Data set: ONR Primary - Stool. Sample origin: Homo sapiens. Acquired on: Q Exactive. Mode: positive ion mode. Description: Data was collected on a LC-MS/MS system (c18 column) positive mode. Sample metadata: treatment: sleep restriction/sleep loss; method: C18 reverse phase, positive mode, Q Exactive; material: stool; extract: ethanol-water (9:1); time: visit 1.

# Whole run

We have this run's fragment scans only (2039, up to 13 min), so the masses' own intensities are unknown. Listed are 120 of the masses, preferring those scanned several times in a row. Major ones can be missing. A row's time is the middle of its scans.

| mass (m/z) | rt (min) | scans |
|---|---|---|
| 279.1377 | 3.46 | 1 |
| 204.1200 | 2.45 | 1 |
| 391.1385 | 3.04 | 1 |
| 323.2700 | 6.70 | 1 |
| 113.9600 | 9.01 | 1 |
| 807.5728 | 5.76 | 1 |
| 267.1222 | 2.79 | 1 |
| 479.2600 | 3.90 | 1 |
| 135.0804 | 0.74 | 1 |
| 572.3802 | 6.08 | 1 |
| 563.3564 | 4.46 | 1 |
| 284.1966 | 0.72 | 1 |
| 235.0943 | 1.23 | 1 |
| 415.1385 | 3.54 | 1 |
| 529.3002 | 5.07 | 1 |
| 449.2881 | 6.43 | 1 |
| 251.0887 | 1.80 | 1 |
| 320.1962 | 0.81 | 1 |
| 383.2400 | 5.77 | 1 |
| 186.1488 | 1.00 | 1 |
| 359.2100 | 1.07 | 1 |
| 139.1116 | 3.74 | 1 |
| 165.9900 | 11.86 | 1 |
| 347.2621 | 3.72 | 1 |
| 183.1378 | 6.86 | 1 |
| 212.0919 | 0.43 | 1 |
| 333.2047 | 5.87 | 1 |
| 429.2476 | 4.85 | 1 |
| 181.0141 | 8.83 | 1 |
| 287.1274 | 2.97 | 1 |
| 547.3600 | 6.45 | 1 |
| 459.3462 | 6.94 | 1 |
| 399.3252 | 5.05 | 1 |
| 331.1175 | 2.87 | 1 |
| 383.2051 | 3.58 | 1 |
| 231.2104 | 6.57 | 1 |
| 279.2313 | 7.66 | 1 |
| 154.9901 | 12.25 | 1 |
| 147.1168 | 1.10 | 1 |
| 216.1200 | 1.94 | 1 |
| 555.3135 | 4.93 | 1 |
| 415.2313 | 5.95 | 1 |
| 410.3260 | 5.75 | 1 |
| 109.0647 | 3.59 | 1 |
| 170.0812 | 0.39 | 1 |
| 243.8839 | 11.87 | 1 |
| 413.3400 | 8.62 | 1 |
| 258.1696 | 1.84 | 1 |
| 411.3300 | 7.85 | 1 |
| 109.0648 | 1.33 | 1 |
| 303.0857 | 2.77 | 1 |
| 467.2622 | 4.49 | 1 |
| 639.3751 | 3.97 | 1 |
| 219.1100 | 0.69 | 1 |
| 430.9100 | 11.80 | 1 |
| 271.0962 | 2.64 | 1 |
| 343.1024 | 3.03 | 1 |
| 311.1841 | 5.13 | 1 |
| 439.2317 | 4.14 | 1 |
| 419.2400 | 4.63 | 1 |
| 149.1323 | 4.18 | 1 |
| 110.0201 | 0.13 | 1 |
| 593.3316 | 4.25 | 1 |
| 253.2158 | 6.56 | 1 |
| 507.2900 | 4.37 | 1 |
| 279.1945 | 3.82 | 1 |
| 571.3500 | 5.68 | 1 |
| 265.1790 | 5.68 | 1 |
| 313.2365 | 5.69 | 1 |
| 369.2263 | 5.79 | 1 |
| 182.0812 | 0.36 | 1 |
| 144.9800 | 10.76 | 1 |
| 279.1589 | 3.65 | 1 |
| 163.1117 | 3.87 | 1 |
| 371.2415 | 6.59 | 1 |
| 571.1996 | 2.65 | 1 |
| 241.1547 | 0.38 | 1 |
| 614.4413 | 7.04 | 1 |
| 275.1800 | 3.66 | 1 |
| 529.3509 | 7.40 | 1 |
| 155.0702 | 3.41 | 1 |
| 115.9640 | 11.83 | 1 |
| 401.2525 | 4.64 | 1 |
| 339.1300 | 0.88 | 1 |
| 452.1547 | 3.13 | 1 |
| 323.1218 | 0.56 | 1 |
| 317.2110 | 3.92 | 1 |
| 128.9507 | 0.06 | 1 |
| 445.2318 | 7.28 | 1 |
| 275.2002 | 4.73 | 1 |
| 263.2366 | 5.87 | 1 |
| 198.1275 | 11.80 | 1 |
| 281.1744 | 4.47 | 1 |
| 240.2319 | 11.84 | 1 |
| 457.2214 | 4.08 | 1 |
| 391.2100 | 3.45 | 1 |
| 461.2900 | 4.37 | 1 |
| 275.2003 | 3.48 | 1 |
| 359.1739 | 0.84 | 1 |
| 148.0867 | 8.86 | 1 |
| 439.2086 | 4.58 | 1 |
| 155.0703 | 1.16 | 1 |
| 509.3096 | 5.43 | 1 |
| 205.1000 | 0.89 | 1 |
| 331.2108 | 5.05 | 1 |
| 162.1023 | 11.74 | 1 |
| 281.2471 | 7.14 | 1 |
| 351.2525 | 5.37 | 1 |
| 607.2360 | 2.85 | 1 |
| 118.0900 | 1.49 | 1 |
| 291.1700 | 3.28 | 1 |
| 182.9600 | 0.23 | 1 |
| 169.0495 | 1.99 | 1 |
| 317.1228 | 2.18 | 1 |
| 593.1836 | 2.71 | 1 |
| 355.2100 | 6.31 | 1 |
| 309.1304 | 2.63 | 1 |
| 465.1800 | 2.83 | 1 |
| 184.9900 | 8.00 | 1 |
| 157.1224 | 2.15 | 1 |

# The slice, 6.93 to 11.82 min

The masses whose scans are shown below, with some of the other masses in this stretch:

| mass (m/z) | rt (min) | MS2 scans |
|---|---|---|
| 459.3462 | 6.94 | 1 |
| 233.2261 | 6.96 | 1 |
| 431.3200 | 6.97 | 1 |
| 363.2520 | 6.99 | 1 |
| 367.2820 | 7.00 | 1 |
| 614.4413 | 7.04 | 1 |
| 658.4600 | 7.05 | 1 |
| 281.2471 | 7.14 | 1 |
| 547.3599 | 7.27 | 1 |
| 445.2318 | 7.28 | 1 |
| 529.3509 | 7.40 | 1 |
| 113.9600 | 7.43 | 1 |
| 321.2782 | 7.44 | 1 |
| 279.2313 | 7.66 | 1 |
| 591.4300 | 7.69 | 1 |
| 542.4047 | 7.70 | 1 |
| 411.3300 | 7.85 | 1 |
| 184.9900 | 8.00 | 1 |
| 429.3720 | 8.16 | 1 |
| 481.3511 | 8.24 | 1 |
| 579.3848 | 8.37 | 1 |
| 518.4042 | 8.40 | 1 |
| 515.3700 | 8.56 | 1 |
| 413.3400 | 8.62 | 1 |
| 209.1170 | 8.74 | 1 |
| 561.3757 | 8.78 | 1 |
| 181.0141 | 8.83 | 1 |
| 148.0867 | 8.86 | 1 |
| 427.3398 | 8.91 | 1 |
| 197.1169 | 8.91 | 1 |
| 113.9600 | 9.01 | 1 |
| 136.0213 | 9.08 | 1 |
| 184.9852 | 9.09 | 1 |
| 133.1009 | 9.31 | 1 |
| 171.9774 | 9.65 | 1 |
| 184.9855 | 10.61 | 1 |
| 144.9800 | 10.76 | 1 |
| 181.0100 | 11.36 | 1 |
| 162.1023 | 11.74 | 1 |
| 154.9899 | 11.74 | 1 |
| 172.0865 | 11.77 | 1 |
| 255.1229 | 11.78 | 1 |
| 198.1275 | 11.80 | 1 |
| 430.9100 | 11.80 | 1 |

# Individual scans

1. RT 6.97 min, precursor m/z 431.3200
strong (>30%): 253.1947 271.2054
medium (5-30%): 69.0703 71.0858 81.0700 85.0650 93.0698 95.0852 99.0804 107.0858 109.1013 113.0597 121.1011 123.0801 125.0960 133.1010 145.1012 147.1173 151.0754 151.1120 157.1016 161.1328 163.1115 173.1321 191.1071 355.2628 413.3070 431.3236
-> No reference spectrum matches. Formula: undetermined. Small ions: 173.1321 C13H17+, 161.1328 C12H17+, 157.1016 C12H13+, 151.1120 C10H15O+, 147.1173 C11H15+, 145.1012 C11H13+, 113.0597 C6H9O2+, 109.1013 C8H13+, 107.0858 C8H11+, 99.0804 C6H11O+, 95.0852 C7H11+, 93.0698 C7H9+, 85.0650 C5H9O+, 81.0700 C6H9+, 71.0858 C5H11+, 69.0703 C5H9+.

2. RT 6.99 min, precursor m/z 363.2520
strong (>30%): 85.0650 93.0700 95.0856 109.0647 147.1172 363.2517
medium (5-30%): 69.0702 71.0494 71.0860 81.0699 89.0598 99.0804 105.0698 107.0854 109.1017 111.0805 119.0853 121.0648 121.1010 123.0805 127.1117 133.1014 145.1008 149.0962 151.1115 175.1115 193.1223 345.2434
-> Ion formula C22H35O4+; adduct and structure open. Confidence 1.00.
Peak assignments: 363.2517 C22H35O4+ precursor | 345.2434 C22H33O3+ loss of H2O | 193.1223 C12H17O2+ | 175.1115 C12H15O+ | 151.1115 C10H15O+ | 147.1172 C11H15+ | 145.1008 C11H13+ | 127.1117 C8H15O+ | 121.0648 C8H9O+ | 119.0853 C9H11+ | 111.0805 C7H11O+ | 109.1017 C8H13+ | 109.0647 C7H9O+ | 107.0854 C8H11+ | 105.0698 C8H9+ | 99.0804 C6H11O+ | 95.0856 C7H11+ | 93.0700 C7H9+ | 85.0650 C5H9O+ | 81.0699 C6H9+ | 71.0860 C5H11+ | 71.0494 C4H7O+ | 69.0702 C5H9+

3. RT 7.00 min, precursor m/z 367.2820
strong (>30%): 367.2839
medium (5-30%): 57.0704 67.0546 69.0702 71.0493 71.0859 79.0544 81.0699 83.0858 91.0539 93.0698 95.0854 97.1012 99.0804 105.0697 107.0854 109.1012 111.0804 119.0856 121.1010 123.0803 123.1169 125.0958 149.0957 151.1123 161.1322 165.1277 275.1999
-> Tentative composition C22H39O4+. Confidence 0.79.
Peak assignments: 367.2839 C22H39O4+ precursor | 165.1277 C11H17O+ | 161.1322 C12H17+ | 151.1123 C10H15O+ | 123.1169 C9H15+ | 119.0856 C9H11+ | 111.0804 C7H11O+ | 109.1012 C8H13+ | 107.0854 C8H11+ | 105.0697 C8H9+ | 99.0804 C6H11O+ | 97.1012 C7H13+ | 95.0854 C7H11+ | 93.0698 C7H9+ | 91.0539 C7H7+ | 83.0858 C6H11+ | 81.0699 C6H9+ | 79.0544 C6H7+ | 71.0859 C5H11+ | 71.0493 C4H7O+ | 69.0702 C5H9+ | 67.0546 C5H7+ | 57.0704 C4H9+

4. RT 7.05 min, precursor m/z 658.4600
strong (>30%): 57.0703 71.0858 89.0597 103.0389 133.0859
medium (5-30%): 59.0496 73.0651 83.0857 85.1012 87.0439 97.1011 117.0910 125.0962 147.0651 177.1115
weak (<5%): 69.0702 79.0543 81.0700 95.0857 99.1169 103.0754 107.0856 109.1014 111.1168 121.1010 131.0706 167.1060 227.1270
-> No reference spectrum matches. Formula: undetermined. Small ions: 117.0910 C6H13O2+, 103.0389 C4H7O3+, 97.1011 C7H13+, 89.0597 C4H9O2+, 87.0439 C4H7O2+, 85.1012 C6H13+, 83.0857 C6H11+, 73.0651 C4H9O+, 71.0858 C5H11+, 59.0496 C3H7O+, 57.0703 C4H9+. Often a marker: 89.0597 (polyethylene glycol unit); isomers are possible.

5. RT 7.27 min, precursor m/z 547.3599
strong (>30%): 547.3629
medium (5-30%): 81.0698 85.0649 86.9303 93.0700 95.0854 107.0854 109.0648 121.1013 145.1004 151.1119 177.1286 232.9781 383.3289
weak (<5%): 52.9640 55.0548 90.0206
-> Tentative composition C27H56KO8+. Another ion of the same compound would help confirm this. Confidence 0.51.
Peak assignments: 547.3629 C27H56KO8+ precursor | 151.1119 C10H15O+ | 145.1004 C11H13+ | 109.0648 C7H9O+ | 107.0854 C8H11+ | 95.0854 C7H11+ | 93.0700 C7H9+ | 85.0649 C5H9O+ | 81.0698 C6H9+ | 55.0548 C4H7+

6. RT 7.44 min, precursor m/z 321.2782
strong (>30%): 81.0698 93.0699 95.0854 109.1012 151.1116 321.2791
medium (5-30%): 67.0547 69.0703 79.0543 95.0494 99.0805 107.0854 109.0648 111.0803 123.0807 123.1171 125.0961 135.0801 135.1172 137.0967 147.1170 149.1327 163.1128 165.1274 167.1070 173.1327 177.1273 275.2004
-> C21H37O2+; most likely C21H36O2 as [M+H]+. No structure assigned. Confidence 0.72.
Peak assignments: 321.2791 C21H37O2+ precursor | 177.1273 C12H17O+ | 173.1327 C13H17+ | 167.1070 C10H15O2+ | 165.1274 C11H17O+ | 151.1116 C10H15O+ | 149.1327 C11H17+ | 147.1170 C11H15+ | 137.0967 C9H13O+ | 135.1172 C10H15+ | 123.1171 C9H15+ | 111.0803 C7H11O+ | 109.1012 C8H13+ | 109.0648 C7H9O+ | 107.0854 C8H11+ | 99.0805 C6H11O+ | 95.0854 C7H11+ | 95.0494 C6H7O+ | 93.0699 C7H9+ | 81.0698 C6H9+ | 79.0543 C6H7+ | 69.0703 C5H9+ | 67.0547 C5H7+

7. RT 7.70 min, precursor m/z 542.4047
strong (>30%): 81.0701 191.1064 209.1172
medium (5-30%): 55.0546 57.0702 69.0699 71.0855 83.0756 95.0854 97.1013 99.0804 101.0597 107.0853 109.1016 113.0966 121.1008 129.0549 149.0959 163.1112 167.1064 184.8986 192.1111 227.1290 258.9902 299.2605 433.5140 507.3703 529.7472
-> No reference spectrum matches. Tentative formulas, best first: C30H56NO7+ 0.85. If C30H56NO7+: fragments: 507.3703 C30H51O6+, 209.1172 C12H17O3+, 191.1064 C12H15O2+, 167.1064 C10H15O2+, 163.1112 C11H15O+, 129.0549 C6H9O3+, 113.0966 C7H13O+, 109.1016 C8H13+, 107.0853 C8H11+, 101.0597 C5H9O2+, 99.0804 C6H11O+, 97.1013 C7H13+, 95.0854 C7H11+, 81.0701 C6H9+, 71.0855 C5H11+, 69.0699 C5H9+, 57.0702 C4H9+, 55.0546 C4H7+.

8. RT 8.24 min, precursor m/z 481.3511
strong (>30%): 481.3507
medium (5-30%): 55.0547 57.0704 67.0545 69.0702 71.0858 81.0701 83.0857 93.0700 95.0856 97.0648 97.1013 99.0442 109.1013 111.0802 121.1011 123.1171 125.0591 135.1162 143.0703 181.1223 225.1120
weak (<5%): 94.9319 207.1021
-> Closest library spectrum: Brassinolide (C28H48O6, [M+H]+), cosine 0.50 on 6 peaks; too weak to name it. Tentative formulas, best first: C28H49O6+ 0.83. Top candidate: [M+H]+ of C28H48O6. If C28H49O6+: peaks explained: 225.1120 C12H17O4+, 207.1021 C12H15O3+, 181.1223 C11H17O2+, 143.0703 C7H11O3+, 135.1162 C10H15+, 125.0591 C7H9O2+, 123.1171 C9H15+, 111.0802 C7H11O+, 109.1013 C8H13+, 99.0442 C5H7O2+, 97.1013 C7H13+, 97.0648 C6H9O+, 95.0856 C7H11+, 93.0700 C7H9+, 83.0857 C6H11+, 81.0701 C6H9+, 71.0858 C5H11+, 69.0702 C5H9+, 67.0545 C5H7+, 57.0704 C4H9+, 55.0547 C4H7+.

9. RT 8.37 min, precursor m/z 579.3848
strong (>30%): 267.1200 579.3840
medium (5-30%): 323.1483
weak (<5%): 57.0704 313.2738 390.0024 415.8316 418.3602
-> Tentative composition C31H56NaO8+.
Peak assignments: 579.3840 C31H56NaO8+ precursor | 313.2738 C19H37O3+ | 267.1200 C12H20NaO5+ | 57.0704 C4H9+

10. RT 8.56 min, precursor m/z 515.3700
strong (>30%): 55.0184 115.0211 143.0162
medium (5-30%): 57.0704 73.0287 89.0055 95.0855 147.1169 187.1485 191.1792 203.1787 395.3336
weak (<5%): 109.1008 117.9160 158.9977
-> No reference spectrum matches. Formula: undetermined. Small ions: 147.1169 C11H15+, 95.0855 C7H11+, 73.0287 C3H5O2+, 57.0704 C4H9+, 55.0184 C3H3O+.

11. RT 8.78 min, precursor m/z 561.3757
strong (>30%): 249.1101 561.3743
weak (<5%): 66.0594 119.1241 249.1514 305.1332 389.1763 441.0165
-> Tentative composition C31H54NaO7+. Confidence 0.51.
Peak assignments: 561.3743 C31H54NaO7+ precursor | 249.1101 C12H18NaO4+

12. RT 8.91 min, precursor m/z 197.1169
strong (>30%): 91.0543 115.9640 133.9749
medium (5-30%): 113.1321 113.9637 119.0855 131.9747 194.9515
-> Tentative composition C11H17O3+. This spectrum alone may not be enough to confirm it. Some main peaks are unassigned, so the spectrum may be mixed.

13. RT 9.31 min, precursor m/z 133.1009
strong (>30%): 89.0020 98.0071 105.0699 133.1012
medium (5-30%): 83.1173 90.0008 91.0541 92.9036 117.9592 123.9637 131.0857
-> Ion formula C10H13+; adduct and structure open. Some main peaks are unassigned, so the spectrum may be mixed.

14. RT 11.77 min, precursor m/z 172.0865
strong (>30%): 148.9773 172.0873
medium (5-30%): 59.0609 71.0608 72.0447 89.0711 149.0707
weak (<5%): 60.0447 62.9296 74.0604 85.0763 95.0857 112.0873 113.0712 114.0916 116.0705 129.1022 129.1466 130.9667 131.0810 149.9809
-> Tentative composition C10H10N3+. Another ion of the same compound would help confirm this.

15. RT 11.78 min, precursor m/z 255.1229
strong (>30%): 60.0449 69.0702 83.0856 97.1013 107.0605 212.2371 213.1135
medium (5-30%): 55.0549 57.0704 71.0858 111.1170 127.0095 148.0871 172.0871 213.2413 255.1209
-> Tentative composition C13H19O5+. This spectrum alone may not be enough to confirm it.

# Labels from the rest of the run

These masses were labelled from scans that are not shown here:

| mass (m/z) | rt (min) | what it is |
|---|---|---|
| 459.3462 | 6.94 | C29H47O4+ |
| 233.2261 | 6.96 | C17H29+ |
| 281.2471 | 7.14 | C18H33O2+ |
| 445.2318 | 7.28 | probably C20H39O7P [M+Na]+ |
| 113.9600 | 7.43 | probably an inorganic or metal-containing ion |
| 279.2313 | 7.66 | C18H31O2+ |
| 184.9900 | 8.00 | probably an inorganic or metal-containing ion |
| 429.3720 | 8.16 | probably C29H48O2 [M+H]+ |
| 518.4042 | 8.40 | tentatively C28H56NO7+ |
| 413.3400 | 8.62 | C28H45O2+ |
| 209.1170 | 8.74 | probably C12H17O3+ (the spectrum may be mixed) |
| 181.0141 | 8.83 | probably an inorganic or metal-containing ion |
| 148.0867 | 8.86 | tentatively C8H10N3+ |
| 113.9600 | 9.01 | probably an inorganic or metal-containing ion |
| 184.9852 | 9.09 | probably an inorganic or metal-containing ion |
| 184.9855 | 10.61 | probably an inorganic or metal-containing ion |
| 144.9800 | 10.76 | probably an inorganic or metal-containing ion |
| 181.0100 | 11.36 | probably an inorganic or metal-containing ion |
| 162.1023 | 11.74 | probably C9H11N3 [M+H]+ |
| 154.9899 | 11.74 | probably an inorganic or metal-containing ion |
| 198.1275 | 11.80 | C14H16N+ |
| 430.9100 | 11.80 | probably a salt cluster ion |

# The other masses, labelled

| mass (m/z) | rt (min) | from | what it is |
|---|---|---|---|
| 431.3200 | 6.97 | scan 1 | unassigned |
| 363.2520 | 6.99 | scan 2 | C22H35O4+ |
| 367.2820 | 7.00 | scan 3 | tentatively C22H39O4+ |
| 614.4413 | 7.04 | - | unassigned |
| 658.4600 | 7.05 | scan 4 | unassigned |
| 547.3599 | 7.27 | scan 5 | tentatively C27H56KO8+ |
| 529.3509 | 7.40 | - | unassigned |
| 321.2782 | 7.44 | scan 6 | probably C21H36O2 [M+H]+ |
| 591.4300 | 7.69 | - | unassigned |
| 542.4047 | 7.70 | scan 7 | unassigned |
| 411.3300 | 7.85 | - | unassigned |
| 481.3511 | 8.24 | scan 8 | unassigned |
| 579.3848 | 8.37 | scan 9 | tentatively C31H56NaO8+ |
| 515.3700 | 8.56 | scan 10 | unassigned |
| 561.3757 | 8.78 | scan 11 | tentatively C31H54NaO7+ |
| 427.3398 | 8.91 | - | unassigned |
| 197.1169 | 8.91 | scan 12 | tentatively C11H17O3+ (the spectrum may be mixed) |
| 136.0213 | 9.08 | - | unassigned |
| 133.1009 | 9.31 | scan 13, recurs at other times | probably C10H13+ (the spectrum may be mixed) (perhaps background, or a peak's tail) |
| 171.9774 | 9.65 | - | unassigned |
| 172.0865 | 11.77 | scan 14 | tentatively C10H10N3+ |
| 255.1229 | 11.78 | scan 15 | tentatively C13H19O5+ |